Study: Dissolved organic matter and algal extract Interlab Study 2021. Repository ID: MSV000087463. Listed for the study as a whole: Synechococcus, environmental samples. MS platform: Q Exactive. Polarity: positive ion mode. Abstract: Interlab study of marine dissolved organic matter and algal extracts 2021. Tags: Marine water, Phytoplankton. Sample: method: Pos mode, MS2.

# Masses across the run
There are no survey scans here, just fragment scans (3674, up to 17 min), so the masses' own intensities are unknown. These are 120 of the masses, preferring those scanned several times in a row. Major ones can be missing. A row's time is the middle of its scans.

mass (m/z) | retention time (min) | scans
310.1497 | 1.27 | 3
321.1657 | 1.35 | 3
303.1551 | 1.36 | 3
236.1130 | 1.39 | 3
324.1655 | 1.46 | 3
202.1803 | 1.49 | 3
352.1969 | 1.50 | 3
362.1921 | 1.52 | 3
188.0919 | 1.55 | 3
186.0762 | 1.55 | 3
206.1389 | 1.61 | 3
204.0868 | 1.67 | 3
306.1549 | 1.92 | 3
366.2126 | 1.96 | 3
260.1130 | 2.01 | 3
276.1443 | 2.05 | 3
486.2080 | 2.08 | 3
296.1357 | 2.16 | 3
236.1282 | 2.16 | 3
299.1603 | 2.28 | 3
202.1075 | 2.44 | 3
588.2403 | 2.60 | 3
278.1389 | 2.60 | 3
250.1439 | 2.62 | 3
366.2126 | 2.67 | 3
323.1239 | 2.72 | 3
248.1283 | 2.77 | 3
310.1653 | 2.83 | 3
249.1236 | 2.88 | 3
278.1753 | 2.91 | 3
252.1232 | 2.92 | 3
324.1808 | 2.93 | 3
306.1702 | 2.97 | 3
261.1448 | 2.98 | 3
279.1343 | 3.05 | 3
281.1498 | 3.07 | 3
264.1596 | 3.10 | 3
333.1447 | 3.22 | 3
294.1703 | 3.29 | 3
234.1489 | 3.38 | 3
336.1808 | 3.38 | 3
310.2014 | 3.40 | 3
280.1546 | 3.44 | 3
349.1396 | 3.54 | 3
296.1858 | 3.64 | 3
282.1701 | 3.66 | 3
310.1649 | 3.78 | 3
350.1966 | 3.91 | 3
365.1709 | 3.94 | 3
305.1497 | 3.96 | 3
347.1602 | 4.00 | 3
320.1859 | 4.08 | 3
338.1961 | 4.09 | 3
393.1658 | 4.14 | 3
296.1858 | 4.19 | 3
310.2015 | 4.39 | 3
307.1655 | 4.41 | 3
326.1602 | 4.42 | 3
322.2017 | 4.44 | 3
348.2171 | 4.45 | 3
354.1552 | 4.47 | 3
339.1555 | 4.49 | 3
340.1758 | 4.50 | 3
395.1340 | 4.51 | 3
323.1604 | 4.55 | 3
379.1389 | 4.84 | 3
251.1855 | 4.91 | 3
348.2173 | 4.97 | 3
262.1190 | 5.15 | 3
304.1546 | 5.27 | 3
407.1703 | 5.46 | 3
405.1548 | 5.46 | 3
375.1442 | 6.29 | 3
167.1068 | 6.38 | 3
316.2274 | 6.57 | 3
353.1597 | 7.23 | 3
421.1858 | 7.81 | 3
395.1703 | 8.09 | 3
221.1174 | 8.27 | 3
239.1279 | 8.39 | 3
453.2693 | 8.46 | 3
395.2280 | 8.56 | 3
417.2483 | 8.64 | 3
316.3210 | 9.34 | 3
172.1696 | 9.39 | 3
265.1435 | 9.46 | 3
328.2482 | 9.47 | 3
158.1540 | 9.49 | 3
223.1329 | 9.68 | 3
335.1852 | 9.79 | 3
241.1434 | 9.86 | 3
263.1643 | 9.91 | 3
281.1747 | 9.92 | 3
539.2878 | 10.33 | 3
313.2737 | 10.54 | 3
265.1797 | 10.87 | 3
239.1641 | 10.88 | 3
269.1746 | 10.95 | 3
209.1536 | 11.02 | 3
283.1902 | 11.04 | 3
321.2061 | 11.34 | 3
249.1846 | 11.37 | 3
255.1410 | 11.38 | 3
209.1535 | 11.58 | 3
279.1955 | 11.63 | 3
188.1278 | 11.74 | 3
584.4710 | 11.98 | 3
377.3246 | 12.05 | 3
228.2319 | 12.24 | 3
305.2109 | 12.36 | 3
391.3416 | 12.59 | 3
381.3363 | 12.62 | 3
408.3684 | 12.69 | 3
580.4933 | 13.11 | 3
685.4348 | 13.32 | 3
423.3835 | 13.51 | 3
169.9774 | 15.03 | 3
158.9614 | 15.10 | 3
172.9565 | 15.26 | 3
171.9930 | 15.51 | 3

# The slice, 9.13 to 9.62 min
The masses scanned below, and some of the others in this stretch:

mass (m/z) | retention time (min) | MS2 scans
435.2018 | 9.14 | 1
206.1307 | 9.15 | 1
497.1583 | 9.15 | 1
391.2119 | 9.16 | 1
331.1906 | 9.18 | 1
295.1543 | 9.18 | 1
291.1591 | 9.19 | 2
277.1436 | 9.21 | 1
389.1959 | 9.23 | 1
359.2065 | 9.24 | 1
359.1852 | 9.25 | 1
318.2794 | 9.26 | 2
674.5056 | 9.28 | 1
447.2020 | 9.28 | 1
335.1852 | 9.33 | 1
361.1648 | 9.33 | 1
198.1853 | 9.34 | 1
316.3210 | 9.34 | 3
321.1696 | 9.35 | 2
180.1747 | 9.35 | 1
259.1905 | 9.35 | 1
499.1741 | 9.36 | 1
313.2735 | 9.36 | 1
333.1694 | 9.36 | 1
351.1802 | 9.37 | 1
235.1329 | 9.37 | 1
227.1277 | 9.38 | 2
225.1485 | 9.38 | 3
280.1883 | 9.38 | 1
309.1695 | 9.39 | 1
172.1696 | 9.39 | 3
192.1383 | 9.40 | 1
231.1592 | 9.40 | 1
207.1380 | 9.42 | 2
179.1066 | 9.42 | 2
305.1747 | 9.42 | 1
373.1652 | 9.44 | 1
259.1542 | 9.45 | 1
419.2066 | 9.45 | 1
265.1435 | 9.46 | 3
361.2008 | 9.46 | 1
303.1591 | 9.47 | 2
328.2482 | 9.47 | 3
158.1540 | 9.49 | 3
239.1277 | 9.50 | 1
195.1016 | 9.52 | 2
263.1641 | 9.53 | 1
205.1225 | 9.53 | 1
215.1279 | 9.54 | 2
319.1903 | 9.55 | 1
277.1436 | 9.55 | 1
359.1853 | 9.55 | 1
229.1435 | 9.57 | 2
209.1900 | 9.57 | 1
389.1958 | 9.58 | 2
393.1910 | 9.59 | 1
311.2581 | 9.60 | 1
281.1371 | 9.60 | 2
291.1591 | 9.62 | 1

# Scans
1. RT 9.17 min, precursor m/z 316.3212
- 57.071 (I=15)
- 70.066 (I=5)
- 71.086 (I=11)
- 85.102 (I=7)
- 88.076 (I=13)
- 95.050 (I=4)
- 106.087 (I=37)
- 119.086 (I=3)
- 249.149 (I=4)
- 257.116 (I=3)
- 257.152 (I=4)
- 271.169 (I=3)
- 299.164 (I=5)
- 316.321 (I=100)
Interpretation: Ion formula probably C19H42NO2+.

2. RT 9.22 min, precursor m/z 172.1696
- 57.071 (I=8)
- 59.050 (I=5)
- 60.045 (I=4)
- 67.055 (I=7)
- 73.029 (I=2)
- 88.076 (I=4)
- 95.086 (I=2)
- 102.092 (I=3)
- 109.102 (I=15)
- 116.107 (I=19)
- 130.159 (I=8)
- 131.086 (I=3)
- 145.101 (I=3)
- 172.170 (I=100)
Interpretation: Peaks explained: 116.107 C6H14NO+, 109.102 C8H13+, 57.071 C4H9+. Ion C10H22NO+, likely [M+H]+ of C10H21NO; structure open.
Structure candidates for C10H21NO [M+H]+, most likely first:
  N,N-Dibutylacetamide, CCCCN(CCCC)C(C)=O 0.10
  something else 0.90

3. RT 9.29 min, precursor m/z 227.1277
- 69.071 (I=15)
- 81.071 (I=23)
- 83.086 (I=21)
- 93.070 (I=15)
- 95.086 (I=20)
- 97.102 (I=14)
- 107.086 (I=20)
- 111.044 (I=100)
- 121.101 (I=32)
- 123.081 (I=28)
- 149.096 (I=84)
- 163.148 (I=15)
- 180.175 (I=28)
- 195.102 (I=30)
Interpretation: Precursor loses CH4O to 195.102, C5H8O4 to 95.086, C6H10O4 to 81.071. Assigned ions: 149.096 C10H13O+, 111.044 C6H7O2+. Ion C12H19O4+, likely [M+H]+ of C12H18O4; structure open.

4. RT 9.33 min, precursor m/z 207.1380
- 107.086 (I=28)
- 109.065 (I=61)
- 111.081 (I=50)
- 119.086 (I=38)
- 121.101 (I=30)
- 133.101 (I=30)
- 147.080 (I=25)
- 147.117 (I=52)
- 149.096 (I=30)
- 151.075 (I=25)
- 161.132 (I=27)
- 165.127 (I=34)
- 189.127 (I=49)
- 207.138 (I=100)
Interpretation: Ion formula C13H19O2+; adduct and structure open.

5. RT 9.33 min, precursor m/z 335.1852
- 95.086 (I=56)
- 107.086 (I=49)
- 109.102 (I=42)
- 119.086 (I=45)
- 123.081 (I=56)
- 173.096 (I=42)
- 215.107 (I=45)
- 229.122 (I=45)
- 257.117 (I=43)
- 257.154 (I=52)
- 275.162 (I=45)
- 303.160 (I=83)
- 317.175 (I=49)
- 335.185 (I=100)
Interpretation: Ion formula C19H27O5+; adduct and structure open.

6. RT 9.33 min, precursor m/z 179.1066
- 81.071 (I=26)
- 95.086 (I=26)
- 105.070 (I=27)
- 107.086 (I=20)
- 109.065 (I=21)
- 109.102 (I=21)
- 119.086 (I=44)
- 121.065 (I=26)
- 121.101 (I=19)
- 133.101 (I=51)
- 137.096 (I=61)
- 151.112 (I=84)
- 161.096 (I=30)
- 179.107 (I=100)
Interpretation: Peaks explained: 151.112 C10H15O+, 137.096 C9H13O+. Ion formula C11H15O2+; adduct and structure open.

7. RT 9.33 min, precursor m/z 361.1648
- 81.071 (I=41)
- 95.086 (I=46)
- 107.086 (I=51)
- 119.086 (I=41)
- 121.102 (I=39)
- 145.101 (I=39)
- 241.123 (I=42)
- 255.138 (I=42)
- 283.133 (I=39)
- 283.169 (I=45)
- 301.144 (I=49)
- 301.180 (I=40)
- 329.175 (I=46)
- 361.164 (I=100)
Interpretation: Ion formula C20H25O6+; adduct and structure open.

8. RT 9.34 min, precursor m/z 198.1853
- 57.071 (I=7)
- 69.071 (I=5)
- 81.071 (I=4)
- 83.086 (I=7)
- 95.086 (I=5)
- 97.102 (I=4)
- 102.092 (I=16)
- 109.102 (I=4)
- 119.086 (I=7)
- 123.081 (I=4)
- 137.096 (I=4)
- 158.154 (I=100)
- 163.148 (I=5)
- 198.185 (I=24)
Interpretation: Fragments: 158.154 C9H20NO+, 83.086 C6H11+. Ion formula C12H24NO+; adduct and structure open.

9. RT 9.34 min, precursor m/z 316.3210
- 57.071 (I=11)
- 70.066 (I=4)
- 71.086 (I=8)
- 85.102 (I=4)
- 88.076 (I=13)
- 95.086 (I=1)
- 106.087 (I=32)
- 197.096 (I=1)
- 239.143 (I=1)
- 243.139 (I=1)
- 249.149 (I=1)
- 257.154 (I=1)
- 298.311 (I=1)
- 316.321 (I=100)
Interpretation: Ion formula C19H42NO2+; adduct and structure open.

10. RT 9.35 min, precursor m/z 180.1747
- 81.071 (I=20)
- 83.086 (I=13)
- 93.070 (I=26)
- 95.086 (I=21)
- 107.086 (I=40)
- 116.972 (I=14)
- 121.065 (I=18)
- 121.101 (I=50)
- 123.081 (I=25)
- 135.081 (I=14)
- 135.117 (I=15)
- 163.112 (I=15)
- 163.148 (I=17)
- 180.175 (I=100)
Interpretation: Assigned product ions: 107.086 C8H11+, 95.086 C7H11+, 93.070 C7H9+, 81.071 C6H9+. Ion formula C12H22N+; adduct and structure open.

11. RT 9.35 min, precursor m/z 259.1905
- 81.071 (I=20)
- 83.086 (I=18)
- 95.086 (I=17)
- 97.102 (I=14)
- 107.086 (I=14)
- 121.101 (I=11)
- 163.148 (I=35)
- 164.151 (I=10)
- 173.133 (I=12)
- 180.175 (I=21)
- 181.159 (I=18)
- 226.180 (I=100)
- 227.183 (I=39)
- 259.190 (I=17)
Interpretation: Ion C14H27O4+, likely [M+H]+ of C14H26O4; structure open.

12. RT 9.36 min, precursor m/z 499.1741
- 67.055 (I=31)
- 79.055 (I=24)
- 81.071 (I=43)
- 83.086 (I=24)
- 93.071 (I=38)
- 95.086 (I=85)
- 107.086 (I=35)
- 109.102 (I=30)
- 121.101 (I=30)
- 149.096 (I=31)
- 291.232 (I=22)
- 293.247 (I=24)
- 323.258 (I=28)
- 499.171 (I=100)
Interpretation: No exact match. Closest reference: syringaresinol, COc1cc(C2OCC3C(c4cc(OC)c(O)c(OC)c4)OCC23)cc(OC)c1O ([M+K]+ 457.1259), shifted by +42.0470 (+C3H6). That gives C25H32O8 ([M+K]+). The scaffold is a hypothesis.

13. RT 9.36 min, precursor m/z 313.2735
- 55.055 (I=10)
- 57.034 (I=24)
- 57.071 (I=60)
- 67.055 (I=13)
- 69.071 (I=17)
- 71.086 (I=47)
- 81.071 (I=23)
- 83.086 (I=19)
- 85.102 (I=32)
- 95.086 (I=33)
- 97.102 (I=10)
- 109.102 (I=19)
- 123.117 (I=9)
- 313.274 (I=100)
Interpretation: Ion formula C19H37O3+; adduct and structure open. Likely class: Glycerolipids.

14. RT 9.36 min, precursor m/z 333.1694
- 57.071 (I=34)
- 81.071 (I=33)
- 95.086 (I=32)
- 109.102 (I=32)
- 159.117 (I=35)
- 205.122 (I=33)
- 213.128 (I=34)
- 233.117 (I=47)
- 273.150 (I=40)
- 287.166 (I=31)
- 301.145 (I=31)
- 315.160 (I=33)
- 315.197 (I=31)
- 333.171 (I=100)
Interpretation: Ion formula C19H25O5+; adduct and structure open.

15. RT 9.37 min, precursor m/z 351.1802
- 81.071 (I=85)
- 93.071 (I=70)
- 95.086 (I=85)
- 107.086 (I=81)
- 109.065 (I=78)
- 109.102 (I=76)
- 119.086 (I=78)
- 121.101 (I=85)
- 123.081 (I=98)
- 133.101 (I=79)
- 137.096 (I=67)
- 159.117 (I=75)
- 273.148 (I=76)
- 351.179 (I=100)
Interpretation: Fragments: 109.065 C7H9O+, 107.086 C8H11+, 95.086 C7H11+, 81.071 C6H9+. Ion formula C19H27O6+; adduct and structure open.

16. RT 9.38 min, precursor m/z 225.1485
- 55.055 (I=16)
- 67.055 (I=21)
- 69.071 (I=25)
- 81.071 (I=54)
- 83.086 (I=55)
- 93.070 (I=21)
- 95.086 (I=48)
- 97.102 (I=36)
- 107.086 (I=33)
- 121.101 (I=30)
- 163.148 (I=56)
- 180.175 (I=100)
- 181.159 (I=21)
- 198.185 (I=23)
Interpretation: Precursor loses CO2 to 181.159. Ion formula C13H21O3+; adduct and structure open.

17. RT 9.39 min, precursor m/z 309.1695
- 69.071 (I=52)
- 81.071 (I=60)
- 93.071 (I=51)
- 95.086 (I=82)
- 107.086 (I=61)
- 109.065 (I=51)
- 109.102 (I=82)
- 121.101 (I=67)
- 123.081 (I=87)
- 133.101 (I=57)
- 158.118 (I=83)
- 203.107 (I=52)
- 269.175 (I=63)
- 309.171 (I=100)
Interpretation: Ion formula C17H25O5+; adduct and structure open. This scan alone may not settle the call.

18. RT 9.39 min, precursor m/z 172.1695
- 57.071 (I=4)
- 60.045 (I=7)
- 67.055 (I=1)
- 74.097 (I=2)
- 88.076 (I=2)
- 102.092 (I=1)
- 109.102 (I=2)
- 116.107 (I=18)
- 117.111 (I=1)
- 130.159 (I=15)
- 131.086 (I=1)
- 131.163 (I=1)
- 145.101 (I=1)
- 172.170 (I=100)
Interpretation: Precursor loses C2H2O to 130.159, C4H8 to 116.107. Peaks explained: 130.159 C8H20N+, 116.107 C6H14NO+, 60.045 C2H6NO+. [M+H]+ of C10H21NO, probably N,N-Dibutylacetamide, CCCCN(CCCC)C(C)=O.
Structure candidates for C10H21NO [M+H]+, most likely first:
  N,N-Dibutylacetamide, CCCCN(CCCC)C(C)=O 0.71
  something else 0.29

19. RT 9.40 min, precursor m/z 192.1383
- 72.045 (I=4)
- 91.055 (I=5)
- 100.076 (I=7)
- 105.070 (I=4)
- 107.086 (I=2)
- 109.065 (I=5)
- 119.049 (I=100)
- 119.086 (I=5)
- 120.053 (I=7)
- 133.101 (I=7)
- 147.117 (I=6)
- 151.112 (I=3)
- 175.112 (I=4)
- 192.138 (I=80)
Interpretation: C12H17NO, [M+H]+: DEET or an isomer (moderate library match). CCN(CC)C(=O)c1cccc(C)c1

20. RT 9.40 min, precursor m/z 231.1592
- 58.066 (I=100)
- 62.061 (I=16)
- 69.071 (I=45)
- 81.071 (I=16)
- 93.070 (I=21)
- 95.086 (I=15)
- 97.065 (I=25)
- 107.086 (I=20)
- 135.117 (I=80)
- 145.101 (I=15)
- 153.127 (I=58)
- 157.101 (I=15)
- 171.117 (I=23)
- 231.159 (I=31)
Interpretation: Ion formula C12H23O4+; adduct and structure open.

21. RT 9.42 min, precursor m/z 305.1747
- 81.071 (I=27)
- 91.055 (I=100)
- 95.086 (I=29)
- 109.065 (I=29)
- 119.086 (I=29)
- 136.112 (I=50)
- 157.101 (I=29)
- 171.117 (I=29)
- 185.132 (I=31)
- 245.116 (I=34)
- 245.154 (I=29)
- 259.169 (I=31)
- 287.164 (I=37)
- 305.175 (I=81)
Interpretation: Precursor loses H2O to 287.164, CH2O2 to 259.169, C2H4O2 to 245.154. Assigned ions: 287.164 C18H23O3+, 259.169 C17H23O2+, 185.132 C14H17+, 91.055 C7H7+. Ion C18H25O4+, likely [M+H]+ of C18H24O4; structure open.

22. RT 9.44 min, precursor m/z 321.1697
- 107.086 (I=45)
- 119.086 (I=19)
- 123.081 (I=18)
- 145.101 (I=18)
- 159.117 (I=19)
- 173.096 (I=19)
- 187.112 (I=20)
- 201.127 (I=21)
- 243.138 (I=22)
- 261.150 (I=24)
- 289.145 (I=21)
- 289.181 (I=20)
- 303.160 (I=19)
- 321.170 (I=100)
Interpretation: Peaks explained: 261.150 C16H21O3+, 107.086 C8H11+. Ion C18H25O5+, likely [M+H]+ of C18H24O5; structure open.

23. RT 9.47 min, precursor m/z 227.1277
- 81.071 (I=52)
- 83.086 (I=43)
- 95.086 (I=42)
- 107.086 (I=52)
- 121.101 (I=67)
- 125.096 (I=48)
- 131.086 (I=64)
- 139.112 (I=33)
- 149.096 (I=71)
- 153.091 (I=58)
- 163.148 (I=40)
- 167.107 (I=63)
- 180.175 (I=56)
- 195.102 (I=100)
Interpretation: Ion C12H19O4+, likely [M+H]+ of C12H18O4; structure open.

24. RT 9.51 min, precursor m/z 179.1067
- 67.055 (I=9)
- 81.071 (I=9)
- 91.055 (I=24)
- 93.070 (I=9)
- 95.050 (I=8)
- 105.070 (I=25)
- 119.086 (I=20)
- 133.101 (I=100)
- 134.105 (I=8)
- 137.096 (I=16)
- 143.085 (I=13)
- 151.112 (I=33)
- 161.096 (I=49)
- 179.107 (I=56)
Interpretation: Fragment formulas: 161.096 C11H13O+, 151.112 C10H15O+, 137.096 C9H13O+, 119.086 C9H11+, 105.070 C8H9+, 91.055 C7H7+. Ion formula C11H15O2+; adduct and structure open.

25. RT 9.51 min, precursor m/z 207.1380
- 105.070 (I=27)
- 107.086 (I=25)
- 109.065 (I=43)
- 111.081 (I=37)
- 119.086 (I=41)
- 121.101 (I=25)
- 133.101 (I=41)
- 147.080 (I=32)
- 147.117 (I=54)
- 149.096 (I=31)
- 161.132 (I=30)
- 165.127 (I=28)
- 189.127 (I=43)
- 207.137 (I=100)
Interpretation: Ion formula C13H19O2+; adduct and structure open.

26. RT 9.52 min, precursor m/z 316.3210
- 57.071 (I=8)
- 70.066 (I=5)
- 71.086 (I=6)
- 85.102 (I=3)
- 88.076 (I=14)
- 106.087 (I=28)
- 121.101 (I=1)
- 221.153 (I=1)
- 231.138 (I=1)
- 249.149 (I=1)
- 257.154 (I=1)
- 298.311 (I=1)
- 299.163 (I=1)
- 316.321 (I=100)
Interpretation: Assigned product ions: 106.087 C4H12NO2+, 88.076 C4H10NO+, 71.086 C5H11+, 57.071 C4H9+. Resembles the [M+H]+ spectrum of 2,2'-(Tetradecylimino)diethanol (CCCCCCCCCCCCCCN(CCO)CCO, m/z 302.3054); the precursor differs by +CH2. Likely C19H41NO2, observed as [M+H]+. The formula is firmer than the structure.

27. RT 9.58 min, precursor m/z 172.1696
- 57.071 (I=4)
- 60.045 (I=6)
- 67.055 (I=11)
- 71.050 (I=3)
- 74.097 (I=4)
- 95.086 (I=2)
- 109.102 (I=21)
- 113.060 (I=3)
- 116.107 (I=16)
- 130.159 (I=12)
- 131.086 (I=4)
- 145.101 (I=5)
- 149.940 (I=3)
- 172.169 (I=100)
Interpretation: Ion C10H22NO+, likely [M+H]+ of C10H21NO; structure open.
Structure candidates for C10H21NO [M+H]+, most likely first:
  N,N-Dibutylacetamide, CCCCN(CCCC)C(C)=O 0.10
  something else 0.90

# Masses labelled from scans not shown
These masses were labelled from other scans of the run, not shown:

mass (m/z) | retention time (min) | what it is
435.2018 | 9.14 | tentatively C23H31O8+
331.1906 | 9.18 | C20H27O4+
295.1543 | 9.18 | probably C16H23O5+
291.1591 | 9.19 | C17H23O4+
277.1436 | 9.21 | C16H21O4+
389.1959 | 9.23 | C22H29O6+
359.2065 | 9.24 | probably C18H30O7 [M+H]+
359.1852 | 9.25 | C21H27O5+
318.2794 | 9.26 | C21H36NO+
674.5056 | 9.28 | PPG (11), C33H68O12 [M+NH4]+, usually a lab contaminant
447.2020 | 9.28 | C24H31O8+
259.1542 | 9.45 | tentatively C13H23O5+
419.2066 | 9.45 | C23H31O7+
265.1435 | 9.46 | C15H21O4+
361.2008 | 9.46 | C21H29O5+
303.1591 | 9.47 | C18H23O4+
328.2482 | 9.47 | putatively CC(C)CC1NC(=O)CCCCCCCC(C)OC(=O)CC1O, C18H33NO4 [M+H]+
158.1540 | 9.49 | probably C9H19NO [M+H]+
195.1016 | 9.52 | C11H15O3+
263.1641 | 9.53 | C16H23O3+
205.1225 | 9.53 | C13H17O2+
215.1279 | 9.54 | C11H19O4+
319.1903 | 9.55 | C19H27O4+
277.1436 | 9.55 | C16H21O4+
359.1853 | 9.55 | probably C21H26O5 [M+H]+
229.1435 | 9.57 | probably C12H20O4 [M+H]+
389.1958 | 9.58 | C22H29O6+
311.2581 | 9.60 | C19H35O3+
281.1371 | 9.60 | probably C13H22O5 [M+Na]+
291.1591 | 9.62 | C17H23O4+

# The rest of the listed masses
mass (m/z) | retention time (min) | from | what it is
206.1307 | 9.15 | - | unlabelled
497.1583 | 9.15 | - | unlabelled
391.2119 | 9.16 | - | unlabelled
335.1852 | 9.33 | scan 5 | C19H27O5+
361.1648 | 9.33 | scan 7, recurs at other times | C20H25O6+ (perhaps background, or a peak's tail)
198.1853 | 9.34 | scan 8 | C12H24NO+
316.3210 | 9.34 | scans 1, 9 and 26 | probably C19H41NO2 [M+H]+
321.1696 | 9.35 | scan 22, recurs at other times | probably C18H24O5 [M+H]+ (perhaps background, or a peak's tail)
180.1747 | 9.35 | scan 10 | C12H22N+
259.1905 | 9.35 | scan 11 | probably C14H26O4 [M+H]+
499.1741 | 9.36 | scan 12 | probably C25H32O8 [M+K]+
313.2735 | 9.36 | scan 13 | C19H37O3+
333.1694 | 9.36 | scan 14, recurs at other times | C19H25O5+ (perhaps background, or a peak's tail)
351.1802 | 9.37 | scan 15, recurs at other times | C19H27O6+ (perhaps background, or a peak's tail)
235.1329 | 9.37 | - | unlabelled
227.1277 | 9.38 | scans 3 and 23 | probably C12H18O4 [M+H]+
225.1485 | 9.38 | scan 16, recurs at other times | C13H21O3+ (perhaps background, or a peak's tail)
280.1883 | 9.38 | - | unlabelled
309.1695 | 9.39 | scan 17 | probably C17H25O5+
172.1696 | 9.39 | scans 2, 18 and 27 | likely N,N-Dibutylacetamide, C10H21NO [M+H]+, usually a lab contaminant
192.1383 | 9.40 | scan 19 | tentatively DEET or an isomer, C12H17NO [M+H]+
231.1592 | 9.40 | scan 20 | C12H23O4+
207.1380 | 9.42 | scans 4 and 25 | C13H19O2+
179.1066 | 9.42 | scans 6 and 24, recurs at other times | C11H15O2+ (perhaps background, or a peak's tail)
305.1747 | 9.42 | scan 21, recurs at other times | probably C18H24O4 [M+H]+ (perhaps background, or a peak's tail)
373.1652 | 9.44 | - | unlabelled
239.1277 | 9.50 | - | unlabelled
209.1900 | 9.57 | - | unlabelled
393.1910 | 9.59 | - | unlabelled